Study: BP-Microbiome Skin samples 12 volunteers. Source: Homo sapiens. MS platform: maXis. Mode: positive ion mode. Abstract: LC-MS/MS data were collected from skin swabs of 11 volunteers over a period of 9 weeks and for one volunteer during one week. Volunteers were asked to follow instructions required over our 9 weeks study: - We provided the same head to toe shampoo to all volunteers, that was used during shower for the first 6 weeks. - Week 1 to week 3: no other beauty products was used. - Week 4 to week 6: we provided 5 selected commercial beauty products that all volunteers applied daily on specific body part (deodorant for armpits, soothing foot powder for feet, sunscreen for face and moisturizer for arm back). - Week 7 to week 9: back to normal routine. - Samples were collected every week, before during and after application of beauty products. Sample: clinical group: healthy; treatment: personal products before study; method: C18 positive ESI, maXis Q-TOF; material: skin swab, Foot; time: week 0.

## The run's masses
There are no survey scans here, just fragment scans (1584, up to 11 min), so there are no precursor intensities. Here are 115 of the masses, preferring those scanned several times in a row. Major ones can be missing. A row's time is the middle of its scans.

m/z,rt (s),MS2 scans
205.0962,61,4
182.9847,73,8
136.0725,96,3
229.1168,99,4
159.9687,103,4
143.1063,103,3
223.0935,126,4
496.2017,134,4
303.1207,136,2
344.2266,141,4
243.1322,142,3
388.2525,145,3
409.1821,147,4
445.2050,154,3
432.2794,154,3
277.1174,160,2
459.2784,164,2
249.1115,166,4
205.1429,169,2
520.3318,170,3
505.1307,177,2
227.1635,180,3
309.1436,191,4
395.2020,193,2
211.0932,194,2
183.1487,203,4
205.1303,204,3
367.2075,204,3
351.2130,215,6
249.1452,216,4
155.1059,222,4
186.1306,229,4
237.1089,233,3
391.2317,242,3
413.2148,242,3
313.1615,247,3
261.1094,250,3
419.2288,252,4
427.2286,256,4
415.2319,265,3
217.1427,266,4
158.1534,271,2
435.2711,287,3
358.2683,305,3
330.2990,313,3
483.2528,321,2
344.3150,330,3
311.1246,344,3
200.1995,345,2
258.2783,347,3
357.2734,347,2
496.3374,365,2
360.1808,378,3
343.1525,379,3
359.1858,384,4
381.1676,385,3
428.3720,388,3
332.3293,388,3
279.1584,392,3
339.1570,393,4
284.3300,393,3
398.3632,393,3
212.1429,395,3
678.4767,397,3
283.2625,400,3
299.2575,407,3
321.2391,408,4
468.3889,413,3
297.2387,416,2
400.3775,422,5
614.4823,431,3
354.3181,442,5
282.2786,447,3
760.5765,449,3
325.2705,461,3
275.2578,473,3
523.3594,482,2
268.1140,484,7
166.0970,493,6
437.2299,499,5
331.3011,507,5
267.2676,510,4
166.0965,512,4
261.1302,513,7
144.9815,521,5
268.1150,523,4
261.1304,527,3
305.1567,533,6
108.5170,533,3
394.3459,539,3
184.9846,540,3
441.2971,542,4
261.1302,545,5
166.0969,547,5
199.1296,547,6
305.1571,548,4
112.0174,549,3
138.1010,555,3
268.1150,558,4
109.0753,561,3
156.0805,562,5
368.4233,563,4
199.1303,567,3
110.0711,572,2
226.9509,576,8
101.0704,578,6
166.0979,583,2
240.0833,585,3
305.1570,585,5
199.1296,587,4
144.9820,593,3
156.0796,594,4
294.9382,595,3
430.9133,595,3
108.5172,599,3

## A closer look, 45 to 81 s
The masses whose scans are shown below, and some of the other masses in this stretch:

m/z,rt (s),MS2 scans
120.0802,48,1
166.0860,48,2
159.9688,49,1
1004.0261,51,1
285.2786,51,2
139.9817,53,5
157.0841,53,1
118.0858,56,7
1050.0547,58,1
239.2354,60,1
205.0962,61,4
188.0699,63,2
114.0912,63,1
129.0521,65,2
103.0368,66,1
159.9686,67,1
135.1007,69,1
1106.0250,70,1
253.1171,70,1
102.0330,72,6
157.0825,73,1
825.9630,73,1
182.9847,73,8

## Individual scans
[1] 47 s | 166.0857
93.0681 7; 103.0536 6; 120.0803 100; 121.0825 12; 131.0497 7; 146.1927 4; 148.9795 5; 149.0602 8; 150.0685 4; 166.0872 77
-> C9H12NO2+; most likely C9H11NO2 as [M+H]+. No structure assigned. Estimated probability 0.99.
Peak formulas, by exact mass:
  166.0872: precursor
  149.0602: C9H9O2+ loss of NH3
  131.0497: C9H7O+ loss of H2O + NH3
  120.0803: C8H10N+ loss of CH2O2
  103.0536: C8H7+ loss of CH5NO2
Candidates, with the chance of each:
  Cinnamic acid, O=C(O)C=Cc1ccccc1 as [M+NH4]+, p=16%
  Phenylalanine, NC(Cc1ccccc1)C(=O)O as [M+H]+, p=9%
  other, p=75%

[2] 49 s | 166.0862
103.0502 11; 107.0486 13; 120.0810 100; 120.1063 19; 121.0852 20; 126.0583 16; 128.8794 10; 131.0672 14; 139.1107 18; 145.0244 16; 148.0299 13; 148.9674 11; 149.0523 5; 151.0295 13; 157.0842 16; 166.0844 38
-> C9H12NO2+; most likely C9H11NO2 as [M+H]+. No structure assigned. Much of the strong signal is not assigned to this ion.

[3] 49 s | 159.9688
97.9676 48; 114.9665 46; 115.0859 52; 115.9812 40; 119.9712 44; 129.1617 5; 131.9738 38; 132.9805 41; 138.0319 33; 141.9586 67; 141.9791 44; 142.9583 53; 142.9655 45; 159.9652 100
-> Mass differences fit H2O to 141.9586, CO to 131.9738.

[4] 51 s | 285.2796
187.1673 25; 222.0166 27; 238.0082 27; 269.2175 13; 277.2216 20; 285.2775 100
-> Ion formula probably C18H37O2+. A better scan would help confirm this.

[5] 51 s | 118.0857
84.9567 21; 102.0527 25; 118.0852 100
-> Composition C5H12NO2+; not identified further. A better scan would help confirm this.

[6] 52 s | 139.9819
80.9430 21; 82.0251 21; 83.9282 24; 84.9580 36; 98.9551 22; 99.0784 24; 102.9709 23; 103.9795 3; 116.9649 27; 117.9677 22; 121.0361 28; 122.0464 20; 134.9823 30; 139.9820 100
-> Likely inorganic or metal-containing ion. A better scan would help confirm this. Estimated probability 0.76.

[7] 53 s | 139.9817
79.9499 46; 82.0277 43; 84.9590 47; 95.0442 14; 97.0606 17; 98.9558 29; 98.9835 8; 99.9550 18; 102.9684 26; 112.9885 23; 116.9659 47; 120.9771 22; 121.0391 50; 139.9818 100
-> Likely inorganic or metal-containing ion. A better scan would help confirm this. Estimated probability 0.72.

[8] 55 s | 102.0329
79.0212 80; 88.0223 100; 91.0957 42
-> Ion formula probably C7H4N+. Possibly formed in the source. Much of the strong signal is not assigned to this ion.

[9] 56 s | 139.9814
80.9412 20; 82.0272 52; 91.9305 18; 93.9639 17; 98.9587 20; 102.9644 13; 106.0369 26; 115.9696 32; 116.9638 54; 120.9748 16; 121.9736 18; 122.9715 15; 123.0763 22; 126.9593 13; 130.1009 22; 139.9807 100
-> Likely inorganic or metal-containing ion. A better scan would help confirm this. Estimated probability 0.76.

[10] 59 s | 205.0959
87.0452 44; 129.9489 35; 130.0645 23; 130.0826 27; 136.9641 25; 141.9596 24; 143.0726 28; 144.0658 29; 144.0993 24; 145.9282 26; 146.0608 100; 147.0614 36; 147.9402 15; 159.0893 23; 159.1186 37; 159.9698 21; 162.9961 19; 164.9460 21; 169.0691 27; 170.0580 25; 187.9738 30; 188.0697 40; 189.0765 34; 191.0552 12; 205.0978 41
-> Composition C11H13N2O2+; not identified further. A better scan would help confirm this.

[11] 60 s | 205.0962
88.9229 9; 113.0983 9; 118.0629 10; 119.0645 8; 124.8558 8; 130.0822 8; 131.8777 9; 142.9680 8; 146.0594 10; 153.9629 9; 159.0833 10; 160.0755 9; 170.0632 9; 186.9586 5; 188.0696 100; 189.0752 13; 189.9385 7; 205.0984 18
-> Ion formula probably C11H13N2O2+. Estimated probability 0.89.
Peak formulas, by exact mass:
  205.0984: precursor
  188.0696: C11H10NO2+ loss of NH3
  160.0755: C10H10NO+ loss of CH3NO
  146.0594: C9H8NO+ loss of C2H5NO

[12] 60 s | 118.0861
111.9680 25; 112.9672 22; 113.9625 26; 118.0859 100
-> Ion formula probably C5H12NO2+.

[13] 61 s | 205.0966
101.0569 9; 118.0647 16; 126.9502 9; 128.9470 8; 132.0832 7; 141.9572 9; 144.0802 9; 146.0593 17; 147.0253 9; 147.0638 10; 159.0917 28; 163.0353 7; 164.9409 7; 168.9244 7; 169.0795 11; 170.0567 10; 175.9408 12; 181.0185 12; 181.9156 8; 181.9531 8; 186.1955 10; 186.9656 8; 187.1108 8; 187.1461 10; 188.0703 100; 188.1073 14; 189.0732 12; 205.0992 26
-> C11H13N2O2+; most likely C11H12N2O2 as [M+H]+. No structure assigned. Estimated probability 0.76.
Peak formulas, by exact mass:
  205.0992: precursor
  188.0703: C11H10NO2+ loss of NH3
  159.0917: C10H11N2+ loss of CH2O2
  146.0593: C9H8NO+ loss of C2H5NO
  144.0802: C10H10N+ loss of CH3NO2
  118.0647: C8H8N+ loss of C3H5NO2
Candidates for C11H12N2O2 [M+H]+, with the chance of each:
  Tryptophan, NC(Cc1c[nH]c2ccccc12)C(=O)O, p=24%
  other, p=76%

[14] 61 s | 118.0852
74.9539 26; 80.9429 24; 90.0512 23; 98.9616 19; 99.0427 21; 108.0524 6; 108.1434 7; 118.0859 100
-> Ion formula probably C5H12NO2+. A better scan would help confirm this.

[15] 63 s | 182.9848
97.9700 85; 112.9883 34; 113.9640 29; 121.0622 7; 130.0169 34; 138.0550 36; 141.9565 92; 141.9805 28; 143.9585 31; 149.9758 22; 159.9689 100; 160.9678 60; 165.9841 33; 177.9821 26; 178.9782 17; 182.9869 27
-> Likely inorganic or metal-containing ion. A better scan would help confirm this. Estimated probability 0.78.

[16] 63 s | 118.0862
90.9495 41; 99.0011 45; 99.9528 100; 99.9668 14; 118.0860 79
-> Ion formula probably C5H12NO2+. A better scan would help confirm this.

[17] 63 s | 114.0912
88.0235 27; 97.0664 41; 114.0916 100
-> Composition C6H12NO+; not identified further. A better scan would help confirm this.

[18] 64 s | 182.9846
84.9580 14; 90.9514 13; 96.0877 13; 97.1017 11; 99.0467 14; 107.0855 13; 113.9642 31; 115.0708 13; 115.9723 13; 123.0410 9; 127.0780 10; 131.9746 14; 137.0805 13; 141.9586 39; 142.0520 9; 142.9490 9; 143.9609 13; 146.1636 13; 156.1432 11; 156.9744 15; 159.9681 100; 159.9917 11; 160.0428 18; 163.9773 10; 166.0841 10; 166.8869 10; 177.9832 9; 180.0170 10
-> Likely inorganic or metal-containing ion. A better scan would help confirm this. Estimated probability 0.78.

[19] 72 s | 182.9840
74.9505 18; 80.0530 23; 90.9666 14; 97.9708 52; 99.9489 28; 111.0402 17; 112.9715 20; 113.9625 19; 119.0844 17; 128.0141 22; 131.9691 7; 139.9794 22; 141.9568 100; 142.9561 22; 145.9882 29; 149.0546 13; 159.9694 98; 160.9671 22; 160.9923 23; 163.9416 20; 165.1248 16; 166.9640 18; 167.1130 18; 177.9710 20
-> Likely inorganic or metal-containing ion. A better scan would help confirm this. Estimated probability 0.78.

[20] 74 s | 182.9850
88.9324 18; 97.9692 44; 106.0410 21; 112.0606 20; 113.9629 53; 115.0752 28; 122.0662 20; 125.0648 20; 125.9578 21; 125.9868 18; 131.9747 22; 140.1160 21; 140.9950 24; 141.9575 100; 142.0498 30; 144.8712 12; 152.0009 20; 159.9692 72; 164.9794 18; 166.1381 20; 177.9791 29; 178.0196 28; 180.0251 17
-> Likely inorganic or metal-containing ion. A better scan would help confirm this. Estimated probability 0.78.

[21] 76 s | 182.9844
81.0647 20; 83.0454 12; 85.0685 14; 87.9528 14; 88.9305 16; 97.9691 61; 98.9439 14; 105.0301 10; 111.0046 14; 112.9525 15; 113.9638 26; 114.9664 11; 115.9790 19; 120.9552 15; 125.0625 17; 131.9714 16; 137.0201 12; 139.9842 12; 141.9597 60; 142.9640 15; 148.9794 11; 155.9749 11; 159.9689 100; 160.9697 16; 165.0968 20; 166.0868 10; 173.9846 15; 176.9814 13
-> Likely inorganic or metal-containing ion. A better scan would help confirm this. Estimated probability 0.78.

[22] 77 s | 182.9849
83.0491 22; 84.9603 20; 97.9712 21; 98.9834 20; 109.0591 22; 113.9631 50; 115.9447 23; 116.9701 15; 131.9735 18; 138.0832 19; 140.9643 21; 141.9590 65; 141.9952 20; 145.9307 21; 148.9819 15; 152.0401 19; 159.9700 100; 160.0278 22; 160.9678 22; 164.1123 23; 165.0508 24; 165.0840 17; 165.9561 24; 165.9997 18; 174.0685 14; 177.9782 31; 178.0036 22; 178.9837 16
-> Likely inorganic or metal-containing ion. A better scan would help confirm this. Estimated probability 0.78.

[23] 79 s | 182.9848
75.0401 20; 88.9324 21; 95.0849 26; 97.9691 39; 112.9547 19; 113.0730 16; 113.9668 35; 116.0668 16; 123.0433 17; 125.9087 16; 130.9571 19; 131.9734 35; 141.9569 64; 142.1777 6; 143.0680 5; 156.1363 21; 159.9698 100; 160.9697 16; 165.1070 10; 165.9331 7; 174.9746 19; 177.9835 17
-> Likely inorganic or metal-containing ion. Estimated probability 0.80.

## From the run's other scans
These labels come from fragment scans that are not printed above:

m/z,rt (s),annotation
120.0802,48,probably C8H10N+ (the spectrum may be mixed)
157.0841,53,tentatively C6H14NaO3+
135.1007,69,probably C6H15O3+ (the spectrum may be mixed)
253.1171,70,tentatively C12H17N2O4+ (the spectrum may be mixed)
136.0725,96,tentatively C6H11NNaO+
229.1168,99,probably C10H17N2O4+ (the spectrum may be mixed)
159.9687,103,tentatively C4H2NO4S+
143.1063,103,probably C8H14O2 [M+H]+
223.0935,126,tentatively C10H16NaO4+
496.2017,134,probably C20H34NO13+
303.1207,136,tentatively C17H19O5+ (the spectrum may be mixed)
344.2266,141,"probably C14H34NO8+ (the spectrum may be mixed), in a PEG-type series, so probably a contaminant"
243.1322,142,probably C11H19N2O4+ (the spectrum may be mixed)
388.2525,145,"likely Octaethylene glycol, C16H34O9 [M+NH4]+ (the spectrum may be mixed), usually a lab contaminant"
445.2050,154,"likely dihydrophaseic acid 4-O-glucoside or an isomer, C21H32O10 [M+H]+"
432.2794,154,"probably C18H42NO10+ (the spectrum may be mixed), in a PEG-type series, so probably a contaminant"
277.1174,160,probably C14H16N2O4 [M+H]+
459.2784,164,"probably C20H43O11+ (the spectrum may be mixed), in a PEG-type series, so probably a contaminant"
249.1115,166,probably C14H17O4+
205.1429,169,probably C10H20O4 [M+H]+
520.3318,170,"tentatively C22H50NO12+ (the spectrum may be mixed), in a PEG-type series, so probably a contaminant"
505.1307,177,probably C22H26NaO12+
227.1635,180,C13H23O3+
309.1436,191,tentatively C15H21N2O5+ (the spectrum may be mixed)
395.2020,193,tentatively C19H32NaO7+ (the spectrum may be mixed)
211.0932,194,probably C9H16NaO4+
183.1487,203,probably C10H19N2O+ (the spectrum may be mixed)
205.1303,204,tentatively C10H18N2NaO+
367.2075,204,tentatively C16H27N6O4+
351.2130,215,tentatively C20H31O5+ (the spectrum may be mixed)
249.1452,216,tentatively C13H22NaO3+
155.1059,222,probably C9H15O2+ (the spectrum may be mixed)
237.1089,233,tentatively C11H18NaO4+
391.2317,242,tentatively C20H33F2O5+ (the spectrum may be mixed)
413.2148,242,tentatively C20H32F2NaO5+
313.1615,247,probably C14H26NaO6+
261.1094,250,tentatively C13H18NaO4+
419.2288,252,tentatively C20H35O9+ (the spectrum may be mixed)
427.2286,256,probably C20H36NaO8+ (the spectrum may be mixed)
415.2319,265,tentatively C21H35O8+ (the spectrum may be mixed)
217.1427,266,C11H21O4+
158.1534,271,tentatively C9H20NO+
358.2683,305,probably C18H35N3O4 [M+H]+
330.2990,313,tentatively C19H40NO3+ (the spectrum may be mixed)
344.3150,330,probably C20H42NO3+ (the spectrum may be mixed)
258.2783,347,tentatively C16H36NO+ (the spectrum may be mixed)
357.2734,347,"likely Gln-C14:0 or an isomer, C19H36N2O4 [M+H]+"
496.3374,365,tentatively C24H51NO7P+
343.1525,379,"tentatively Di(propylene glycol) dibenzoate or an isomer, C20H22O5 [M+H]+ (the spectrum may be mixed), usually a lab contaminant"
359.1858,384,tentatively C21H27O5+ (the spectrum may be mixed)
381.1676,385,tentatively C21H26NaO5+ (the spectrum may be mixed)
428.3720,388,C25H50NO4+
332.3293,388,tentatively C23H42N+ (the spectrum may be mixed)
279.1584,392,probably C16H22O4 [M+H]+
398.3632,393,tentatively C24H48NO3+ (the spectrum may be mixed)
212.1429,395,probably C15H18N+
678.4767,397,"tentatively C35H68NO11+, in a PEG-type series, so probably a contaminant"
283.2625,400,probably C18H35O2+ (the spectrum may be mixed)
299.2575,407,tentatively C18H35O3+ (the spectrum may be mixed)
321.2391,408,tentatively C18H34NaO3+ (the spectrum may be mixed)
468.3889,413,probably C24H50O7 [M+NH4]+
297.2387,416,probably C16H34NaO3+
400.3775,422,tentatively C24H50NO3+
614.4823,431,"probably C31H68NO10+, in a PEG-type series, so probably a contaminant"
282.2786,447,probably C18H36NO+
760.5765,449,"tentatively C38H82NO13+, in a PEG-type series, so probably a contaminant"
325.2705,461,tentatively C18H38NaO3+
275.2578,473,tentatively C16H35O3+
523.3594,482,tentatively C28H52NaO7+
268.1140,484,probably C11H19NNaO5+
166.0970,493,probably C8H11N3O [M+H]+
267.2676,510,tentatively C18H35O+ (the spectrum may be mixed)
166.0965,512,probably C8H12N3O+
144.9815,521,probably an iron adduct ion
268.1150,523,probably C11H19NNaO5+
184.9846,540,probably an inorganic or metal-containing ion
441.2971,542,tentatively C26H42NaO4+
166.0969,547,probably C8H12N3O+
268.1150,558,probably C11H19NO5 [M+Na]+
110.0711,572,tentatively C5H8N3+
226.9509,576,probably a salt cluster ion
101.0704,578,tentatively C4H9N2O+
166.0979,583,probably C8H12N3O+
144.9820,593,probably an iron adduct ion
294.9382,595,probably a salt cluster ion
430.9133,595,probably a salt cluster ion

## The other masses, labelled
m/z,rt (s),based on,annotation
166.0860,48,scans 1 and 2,probably C9H11NO2 [M+H]+
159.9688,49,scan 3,not assigned
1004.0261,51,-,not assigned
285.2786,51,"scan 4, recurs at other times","tentatively C18H37O2+ (perhaps background, or a peak's tail)"
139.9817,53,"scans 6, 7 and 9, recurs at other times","probably an inorganic or metal-containing ion (perhaps background, or a peak's tail)"
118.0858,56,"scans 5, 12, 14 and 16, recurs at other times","probably C5H12NO2+ (perhaps background, or a peak's tail)"
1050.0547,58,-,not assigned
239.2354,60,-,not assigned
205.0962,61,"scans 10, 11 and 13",probably C11H12N2O2 [M+H]+
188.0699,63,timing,probably [M+H-NH3]+ of the molecule that gives 205.0962 (C11H12N2O2)
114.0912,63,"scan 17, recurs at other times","probably C6H12NO+ (perhaps background, or a peak's tail)"
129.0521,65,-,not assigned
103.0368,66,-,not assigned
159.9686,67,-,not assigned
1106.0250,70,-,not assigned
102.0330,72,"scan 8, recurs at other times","tentatively C7H4N+ (the spectrum may be mixed) (perhaps background, or a peak's tail)"
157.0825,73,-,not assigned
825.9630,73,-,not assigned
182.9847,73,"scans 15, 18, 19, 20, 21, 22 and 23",probably an inorganic or metal-containing ion
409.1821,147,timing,"probably [M+K]+ of the molecule that gives 388.2525 (likely Octaethylene glycol), usually a lab contaminant"
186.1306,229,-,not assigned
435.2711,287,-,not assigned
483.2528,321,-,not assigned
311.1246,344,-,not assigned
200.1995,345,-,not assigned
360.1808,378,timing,"probably [M+NH4]+ of the molecule that gives 343.1525 (tentatively Di(propylene glycol) dibenzoate or an isomer), usually a lab contaminant"
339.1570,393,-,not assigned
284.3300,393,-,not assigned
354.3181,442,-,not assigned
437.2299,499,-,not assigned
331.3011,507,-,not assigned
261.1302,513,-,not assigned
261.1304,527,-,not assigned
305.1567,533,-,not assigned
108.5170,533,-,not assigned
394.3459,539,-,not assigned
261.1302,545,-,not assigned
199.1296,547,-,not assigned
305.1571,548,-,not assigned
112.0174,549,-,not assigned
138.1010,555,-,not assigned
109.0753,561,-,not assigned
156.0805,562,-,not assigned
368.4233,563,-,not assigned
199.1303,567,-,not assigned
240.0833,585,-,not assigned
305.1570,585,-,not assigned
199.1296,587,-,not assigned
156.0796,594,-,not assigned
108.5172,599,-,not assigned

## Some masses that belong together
- At 61 s, 2 masses probably come from one molecule, C11H12N2O2: 205.0962 [M+H]+ and 188.0699 [M+H-NH3]+.
- At 145 s, 2 masses probably come from one molecule, likely Octaethylene glycol (C16H34O9), usually a lab contaminant: 388.2525 [M+NH4]+ and 409.1821 [M+K]+.
- At 379 s, 2 masses probably come from one molecule, tentatively Di(propylene glycol) dibenzoate or an isomer (C20H22O5), usually a lab contaminant: 343.1525 [M+H]+ and 360.1808 [M+NH4]+.